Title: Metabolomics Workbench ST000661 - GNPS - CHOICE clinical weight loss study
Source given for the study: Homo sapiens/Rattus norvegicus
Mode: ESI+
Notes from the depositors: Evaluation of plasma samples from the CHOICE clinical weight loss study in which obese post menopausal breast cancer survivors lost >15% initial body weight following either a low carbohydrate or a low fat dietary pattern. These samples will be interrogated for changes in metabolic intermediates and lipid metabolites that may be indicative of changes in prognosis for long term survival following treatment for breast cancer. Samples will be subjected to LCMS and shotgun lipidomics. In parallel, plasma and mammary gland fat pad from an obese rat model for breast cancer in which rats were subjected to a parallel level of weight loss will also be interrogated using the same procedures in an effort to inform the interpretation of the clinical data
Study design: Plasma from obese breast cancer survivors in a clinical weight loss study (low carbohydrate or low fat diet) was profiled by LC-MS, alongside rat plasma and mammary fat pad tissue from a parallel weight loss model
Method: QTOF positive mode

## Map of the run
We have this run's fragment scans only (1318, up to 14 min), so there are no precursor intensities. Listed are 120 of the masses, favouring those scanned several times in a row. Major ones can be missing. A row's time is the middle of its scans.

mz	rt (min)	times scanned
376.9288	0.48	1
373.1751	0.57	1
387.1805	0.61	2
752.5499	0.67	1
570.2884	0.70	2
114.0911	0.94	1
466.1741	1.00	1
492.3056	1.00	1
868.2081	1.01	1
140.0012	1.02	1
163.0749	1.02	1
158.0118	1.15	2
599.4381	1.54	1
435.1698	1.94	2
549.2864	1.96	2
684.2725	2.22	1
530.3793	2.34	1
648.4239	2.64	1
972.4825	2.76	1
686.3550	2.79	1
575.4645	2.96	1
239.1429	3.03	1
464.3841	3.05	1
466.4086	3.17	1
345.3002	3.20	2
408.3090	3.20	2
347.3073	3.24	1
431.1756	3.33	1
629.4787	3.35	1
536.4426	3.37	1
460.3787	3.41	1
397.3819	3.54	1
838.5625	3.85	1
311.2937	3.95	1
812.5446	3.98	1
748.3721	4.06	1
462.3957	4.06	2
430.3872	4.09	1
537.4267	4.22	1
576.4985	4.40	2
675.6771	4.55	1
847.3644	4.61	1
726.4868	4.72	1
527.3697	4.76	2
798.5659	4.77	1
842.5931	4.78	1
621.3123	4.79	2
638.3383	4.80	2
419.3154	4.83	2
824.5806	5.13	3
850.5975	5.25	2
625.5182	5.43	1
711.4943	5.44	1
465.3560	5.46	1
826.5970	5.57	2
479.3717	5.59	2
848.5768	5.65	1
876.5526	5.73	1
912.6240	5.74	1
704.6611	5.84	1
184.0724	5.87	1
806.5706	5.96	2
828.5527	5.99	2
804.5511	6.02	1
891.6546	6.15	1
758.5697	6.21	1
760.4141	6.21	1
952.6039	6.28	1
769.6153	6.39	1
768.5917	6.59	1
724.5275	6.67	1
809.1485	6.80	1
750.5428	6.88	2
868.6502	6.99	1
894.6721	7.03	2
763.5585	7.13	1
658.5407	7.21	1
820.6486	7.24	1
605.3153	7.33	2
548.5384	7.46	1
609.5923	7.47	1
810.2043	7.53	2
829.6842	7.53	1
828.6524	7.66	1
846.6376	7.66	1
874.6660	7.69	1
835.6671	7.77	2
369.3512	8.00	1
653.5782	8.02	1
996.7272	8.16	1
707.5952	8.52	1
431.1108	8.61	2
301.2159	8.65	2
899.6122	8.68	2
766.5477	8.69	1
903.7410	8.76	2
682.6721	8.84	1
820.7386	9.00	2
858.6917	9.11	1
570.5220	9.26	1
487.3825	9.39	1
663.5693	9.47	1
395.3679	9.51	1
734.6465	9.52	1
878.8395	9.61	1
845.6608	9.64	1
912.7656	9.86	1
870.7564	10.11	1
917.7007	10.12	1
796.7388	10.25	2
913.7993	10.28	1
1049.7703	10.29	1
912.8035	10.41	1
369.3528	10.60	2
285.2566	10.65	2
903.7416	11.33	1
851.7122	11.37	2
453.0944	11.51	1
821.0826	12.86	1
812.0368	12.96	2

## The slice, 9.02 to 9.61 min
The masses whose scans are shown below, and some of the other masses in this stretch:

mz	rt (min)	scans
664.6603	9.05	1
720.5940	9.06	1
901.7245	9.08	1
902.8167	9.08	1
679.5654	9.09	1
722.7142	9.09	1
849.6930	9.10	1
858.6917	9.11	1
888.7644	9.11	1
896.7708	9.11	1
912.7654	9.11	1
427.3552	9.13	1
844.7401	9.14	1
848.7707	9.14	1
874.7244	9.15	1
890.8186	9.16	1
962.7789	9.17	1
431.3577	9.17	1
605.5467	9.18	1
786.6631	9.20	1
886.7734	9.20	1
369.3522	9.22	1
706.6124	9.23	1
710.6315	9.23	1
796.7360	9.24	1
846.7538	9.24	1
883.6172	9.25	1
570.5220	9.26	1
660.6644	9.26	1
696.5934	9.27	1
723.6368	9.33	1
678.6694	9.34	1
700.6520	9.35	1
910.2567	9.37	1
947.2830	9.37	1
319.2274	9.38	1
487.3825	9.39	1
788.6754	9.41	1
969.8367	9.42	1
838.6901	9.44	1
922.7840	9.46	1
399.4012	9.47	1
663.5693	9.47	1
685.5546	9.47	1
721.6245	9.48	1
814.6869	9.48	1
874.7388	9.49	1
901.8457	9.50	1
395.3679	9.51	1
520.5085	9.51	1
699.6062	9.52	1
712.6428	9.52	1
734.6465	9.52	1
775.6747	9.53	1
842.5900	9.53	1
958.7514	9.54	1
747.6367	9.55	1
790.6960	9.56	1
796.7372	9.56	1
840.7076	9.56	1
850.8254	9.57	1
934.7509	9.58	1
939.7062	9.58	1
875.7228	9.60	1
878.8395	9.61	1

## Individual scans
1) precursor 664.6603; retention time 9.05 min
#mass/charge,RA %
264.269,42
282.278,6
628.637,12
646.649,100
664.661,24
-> Cer 18:1;O2/25:0, C43H85NO3, [M+H]+; ceramide by its class-specific fragments. Double-bond positions are not determined.

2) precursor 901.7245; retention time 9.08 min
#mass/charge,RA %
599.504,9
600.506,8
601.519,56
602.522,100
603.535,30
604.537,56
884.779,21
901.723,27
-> Tentative composition C57H98NaO6+.

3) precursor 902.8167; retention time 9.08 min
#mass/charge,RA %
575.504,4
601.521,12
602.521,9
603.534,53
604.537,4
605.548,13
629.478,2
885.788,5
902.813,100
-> [M+NH4]+ of TG 54:3, C57H104O6 (rule-based lipid annotation).

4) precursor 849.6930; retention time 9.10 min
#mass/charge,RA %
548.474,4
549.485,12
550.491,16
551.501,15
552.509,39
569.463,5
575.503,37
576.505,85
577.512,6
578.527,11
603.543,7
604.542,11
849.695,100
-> Composition C53H94NaO6+; not identified further. This ion alone may not settle the call.

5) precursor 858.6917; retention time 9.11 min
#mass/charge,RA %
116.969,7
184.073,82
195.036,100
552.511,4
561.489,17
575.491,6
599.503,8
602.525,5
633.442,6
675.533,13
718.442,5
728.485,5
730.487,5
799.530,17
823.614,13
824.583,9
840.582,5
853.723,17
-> phosphatidylcholine; PC 41:1; C49H96NO8P; [M+H]+. Only the total of carbons and double bonds is known.

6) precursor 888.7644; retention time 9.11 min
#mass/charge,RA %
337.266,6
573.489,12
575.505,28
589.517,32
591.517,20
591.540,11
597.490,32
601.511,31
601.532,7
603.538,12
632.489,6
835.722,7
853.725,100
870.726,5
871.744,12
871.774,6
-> Neutral losses: H2O + NH3 to 853.725. Tentative composition C55H102NO7+. Estimated probability 0.68. Likely class: Glycerolipids.

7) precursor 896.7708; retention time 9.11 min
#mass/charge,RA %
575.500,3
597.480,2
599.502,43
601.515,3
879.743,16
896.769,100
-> triacylglycerol; TG 54:6; C57H98O6; [M+NH4]+. Only the total of carbons and double bonds is known.

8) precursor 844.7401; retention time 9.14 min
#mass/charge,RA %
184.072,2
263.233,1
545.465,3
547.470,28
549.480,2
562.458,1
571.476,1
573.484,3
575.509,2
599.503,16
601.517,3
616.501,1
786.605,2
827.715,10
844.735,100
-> Lipid: TG 50:4 (C53H94O6, [M+NH4]+). Only the total of carbons and double bonds is known.

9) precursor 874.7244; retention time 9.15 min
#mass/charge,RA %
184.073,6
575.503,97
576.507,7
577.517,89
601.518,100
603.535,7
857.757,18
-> No formula scored well. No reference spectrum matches. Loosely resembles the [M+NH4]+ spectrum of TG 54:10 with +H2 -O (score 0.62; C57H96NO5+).

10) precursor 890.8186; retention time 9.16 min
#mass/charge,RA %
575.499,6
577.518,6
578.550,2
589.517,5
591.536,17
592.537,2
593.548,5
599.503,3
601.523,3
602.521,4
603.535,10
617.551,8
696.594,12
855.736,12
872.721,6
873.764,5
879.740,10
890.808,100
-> Lipid: TG 53:2 (C56H104O6, [M+NH4]+).

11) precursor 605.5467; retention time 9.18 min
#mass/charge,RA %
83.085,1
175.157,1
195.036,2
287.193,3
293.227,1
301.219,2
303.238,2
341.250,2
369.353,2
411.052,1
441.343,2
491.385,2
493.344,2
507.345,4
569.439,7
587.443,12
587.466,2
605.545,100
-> Low-mass fragments fit 83.085 C6H11+. No formula scored well. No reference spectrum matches.

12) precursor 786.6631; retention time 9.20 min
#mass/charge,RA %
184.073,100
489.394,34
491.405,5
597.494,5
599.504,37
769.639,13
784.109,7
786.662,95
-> triacylglycerol; TG 46:5; C49H84O6; [M+NH4]+. Sum composition; the individual chains are not resolved.

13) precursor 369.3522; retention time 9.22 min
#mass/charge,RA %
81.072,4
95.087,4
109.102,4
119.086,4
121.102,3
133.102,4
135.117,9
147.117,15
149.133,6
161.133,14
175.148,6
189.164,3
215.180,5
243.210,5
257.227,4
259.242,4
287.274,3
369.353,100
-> Composition C27H45+; not identified further. Estimated probability 1.00.

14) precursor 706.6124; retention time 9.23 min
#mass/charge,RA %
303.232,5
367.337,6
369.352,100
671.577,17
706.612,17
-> [M+NH4]+ of CE 20:4;O, C47H76O3. Estimated probability 0.99.

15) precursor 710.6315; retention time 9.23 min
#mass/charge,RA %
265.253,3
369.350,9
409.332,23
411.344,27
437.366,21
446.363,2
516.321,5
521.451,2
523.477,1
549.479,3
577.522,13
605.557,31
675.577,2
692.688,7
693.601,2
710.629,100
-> Composition C43H84NO6+; not identified further. Estimated probability 1.00. Likely class: Glycerolipids.

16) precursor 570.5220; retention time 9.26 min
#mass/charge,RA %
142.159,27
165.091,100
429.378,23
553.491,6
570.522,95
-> Composition C38H68NO2+; not identified further. Estimated probability 0.94.

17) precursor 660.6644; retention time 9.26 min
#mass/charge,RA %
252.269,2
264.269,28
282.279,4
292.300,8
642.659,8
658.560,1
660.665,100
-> Cer 18:1;O2/26:0, C44H87NO3, [M+H-H2O]+; ceramide by its class-specific fragments. Double-bond positions are not determined.

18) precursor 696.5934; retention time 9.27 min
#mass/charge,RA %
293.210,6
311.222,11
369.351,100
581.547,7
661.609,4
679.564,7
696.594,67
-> C45H78NO4+; most likely C45H74O4 as [M+NH4]+. No structure assigned. Estimated probability 0.98.

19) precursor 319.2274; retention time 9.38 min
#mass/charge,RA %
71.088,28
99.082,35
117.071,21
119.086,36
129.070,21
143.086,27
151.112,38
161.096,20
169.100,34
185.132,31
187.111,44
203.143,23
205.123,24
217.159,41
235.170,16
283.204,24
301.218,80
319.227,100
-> Composition C20H31O3+; not identified further. Estimated probability 1.00.

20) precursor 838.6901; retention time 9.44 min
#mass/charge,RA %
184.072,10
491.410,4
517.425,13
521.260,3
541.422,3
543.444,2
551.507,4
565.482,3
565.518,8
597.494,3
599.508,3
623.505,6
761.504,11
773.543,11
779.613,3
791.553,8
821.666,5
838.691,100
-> Precursor ion composition C53H92NO6+; no structure assigned.

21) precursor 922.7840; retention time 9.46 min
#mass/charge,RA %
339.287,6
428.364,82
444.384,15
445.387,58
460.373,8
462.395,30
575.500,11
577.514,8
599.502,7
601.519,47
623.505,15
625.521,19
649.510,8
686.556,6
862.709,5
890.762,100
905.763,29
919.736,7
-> Composition C59H104NO6+; not identified further. Estimated probability 1.00.

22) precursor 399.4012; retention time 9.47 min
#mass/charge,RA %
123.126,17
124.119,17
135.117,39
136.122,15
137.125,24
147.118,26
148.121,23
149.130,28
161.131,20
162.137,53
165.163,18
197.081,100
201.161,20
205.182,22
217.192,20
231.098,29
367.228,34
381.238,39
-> Low-mass fragments fit 147.118 C11H15+, 135.117 C10H15+. No formula scored well. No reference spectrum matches.

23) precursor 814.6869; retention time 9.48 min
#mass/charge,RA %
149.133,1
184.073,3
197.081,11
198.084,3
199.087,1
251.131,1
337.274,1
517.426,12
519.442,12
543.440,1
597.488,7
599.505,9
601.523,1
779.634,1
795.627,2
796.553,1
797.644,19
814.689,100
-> Tentative composition C51H92NO6+. Estimated probability 0.88. Likely class: Glycerolipids. A better scan would help confirm this.

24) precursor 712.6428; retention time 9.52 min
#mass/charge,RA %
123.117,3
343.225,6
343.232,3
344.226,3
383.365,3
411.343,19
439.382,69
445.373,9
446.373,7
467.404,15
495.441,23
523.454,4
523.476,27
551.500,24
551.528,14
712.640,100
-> Precursor ion composition C43H86NO6+; no structure assigned.

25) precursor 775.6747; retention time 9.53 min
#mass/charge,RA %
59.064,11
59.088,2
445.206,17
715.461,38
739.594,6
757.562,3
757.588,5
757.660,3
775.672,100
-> Tentative composition C44H92N2O6P+. A better scan would help confirm this.

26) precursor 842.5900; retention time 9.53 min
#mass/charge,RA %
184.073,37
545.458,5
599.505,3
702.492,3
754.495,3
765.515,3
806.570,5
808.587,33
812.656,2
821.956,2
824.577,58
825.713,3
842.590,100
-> Tentative composition C46H85NO10P+. A better scan would help confirm this. Estimated probability 0.77.

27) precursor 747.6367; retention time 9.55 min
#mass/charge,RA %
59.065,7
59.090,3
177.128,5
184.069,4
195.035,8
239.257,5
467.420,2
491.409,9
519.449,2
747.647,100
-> Tentative composition C42H88N2O6P+.

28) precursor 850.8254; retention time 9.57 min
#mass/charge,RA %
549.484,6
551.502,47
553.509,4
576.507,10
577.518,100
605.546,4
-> Tentative composition C54H108NO5+.

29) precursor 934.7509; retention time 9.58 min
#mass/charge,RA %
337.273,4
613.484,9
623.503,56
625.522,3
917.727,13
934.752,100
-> Neutral losses: NH3 to 917.727. C59H100NO7+; most likely C59H96O7 as [M+NH4]+. No structure assigned. Estimated probability 0.88.

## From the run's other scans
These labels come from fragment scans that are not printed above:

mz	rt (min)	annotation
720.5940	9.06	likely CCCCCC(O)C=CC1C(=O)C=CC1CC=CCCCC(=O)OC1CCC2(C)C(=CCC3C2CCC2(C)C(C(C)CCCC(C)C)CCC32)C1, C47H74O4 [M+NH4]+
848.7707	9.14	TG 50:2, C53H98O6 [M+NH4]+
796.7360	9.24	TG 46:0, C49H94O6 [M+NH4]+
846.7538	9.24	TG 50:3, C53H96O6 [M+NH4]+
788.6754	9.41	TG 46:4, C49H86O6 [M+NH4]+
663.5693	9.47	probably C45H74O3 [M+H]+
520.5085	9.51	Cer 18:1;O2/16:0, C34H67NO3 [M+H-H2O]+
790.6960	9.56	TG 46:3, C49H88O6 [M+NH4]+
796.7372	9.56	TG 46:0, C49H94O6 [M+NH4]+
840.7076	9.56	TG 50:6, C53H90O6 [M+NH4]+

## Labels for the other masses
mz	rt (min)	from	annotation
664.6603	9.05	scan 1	Cer 18:1;O2/25:0, C43H85NO3 [M+H]+
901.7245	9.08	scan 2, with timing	probably [M+Na]+ of the molecule that gives 896.7708 (TG 54:6)
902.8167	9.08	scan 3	TG 54:3, C57H104O6 [M+NH4]+
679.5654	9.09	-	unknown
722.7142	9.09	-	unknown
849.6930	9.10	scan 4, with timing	probably [M+Na]+ of the molecule that gives 844.7401 (TG 50:4)
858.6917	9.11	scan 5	PC 41:1, C49H96NO8P [M+H]+
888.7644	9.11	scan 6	tentatively C55H102NO7+
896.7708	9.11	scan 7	TG 54:6, C57H98O6 [M+NH4]+
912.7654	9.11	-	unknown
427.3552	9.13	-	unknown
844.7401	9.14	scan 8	TG 50:4, C53H94O6 [M+NH4]+
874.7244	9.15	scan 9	unknown
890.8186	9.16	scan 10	TG 53:2, C56H104O6 [M+NH4]+
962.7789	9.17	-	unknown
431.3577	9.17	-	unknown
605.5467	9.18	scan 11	unknown
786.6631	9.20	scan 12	TG 46:5, C49H84O6 [M+NH4]+
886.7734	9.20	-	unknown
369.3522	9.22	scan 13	C27H45+
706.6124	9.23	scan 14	CE 20:4;O, C47H76O3 [M+NH4]+
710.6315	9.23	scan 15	C43H84NO6+
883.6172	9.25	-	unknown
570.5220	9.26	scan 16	C38H68NO2+
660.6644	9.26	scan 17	Cer 18:1;O2/26:0, C44H87NO3 [M+H-H2O]+
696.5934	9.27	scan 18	probably C45H74O4 [M+NH4]+
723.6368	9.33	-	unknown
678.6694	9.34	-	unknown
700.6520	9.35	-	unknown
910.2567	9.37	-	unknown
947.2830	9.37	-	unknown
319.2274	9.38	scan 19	C20H31O3+
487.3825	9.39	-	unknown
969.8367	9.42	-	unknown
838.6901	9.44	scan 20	C53H92NO6+
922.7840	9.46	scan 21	C59H104NO6+
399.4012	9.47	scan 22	unknown
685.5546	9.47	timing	probably [M+Na]+ of the molecule that gives 663.5693 (C45H74O3)
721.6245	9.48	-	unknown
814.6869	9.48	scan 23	tentatively C51H92NO6+
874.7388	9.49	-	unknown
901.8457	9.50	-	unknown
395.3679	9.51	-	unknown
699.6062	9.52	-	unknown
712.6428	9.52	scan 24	C43H86NO6+
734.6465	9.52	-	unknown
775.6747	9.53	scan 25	tentatively C44H92N2O6P+
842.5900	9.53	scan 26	tentatively C46H85NO10P+
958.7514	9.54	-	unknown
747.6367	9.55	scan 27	tentatively C42H88N2O6P+
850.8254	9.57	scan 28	tentatively C54H108NO5+
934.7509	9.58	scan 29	probably C59H96O7 [M+NH4]+
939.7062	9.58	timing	probably [M+Na]+ of the molecule that gives 934.7509 (C59H96O7)
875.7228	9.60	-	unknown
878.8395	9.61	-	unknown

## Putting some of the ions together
- At 9.11 min, 2 masses probably come from one molecule, TG 54:6 (C57H98O6): 896.7708 [M+NH4]+ and 901.7245 [M+Na]+.
- At 9.14 min, 2 masses probably come from one molecule, TG 50:4 (C53H94O6): 844.7401 [M+NH4]+ and 849.6930 [M+Na]+.
- At 9.47 min, 2 masses probably come from one molecule, C45H74O3: 663.5693 [M+H]+ and 685.5546 [M+Na]+.
- At 9.58 min, 2 masses probably come from one molecule, C59H96O7: 934.7509 [M+NH4]+ and 939.7062 [M+Na]+.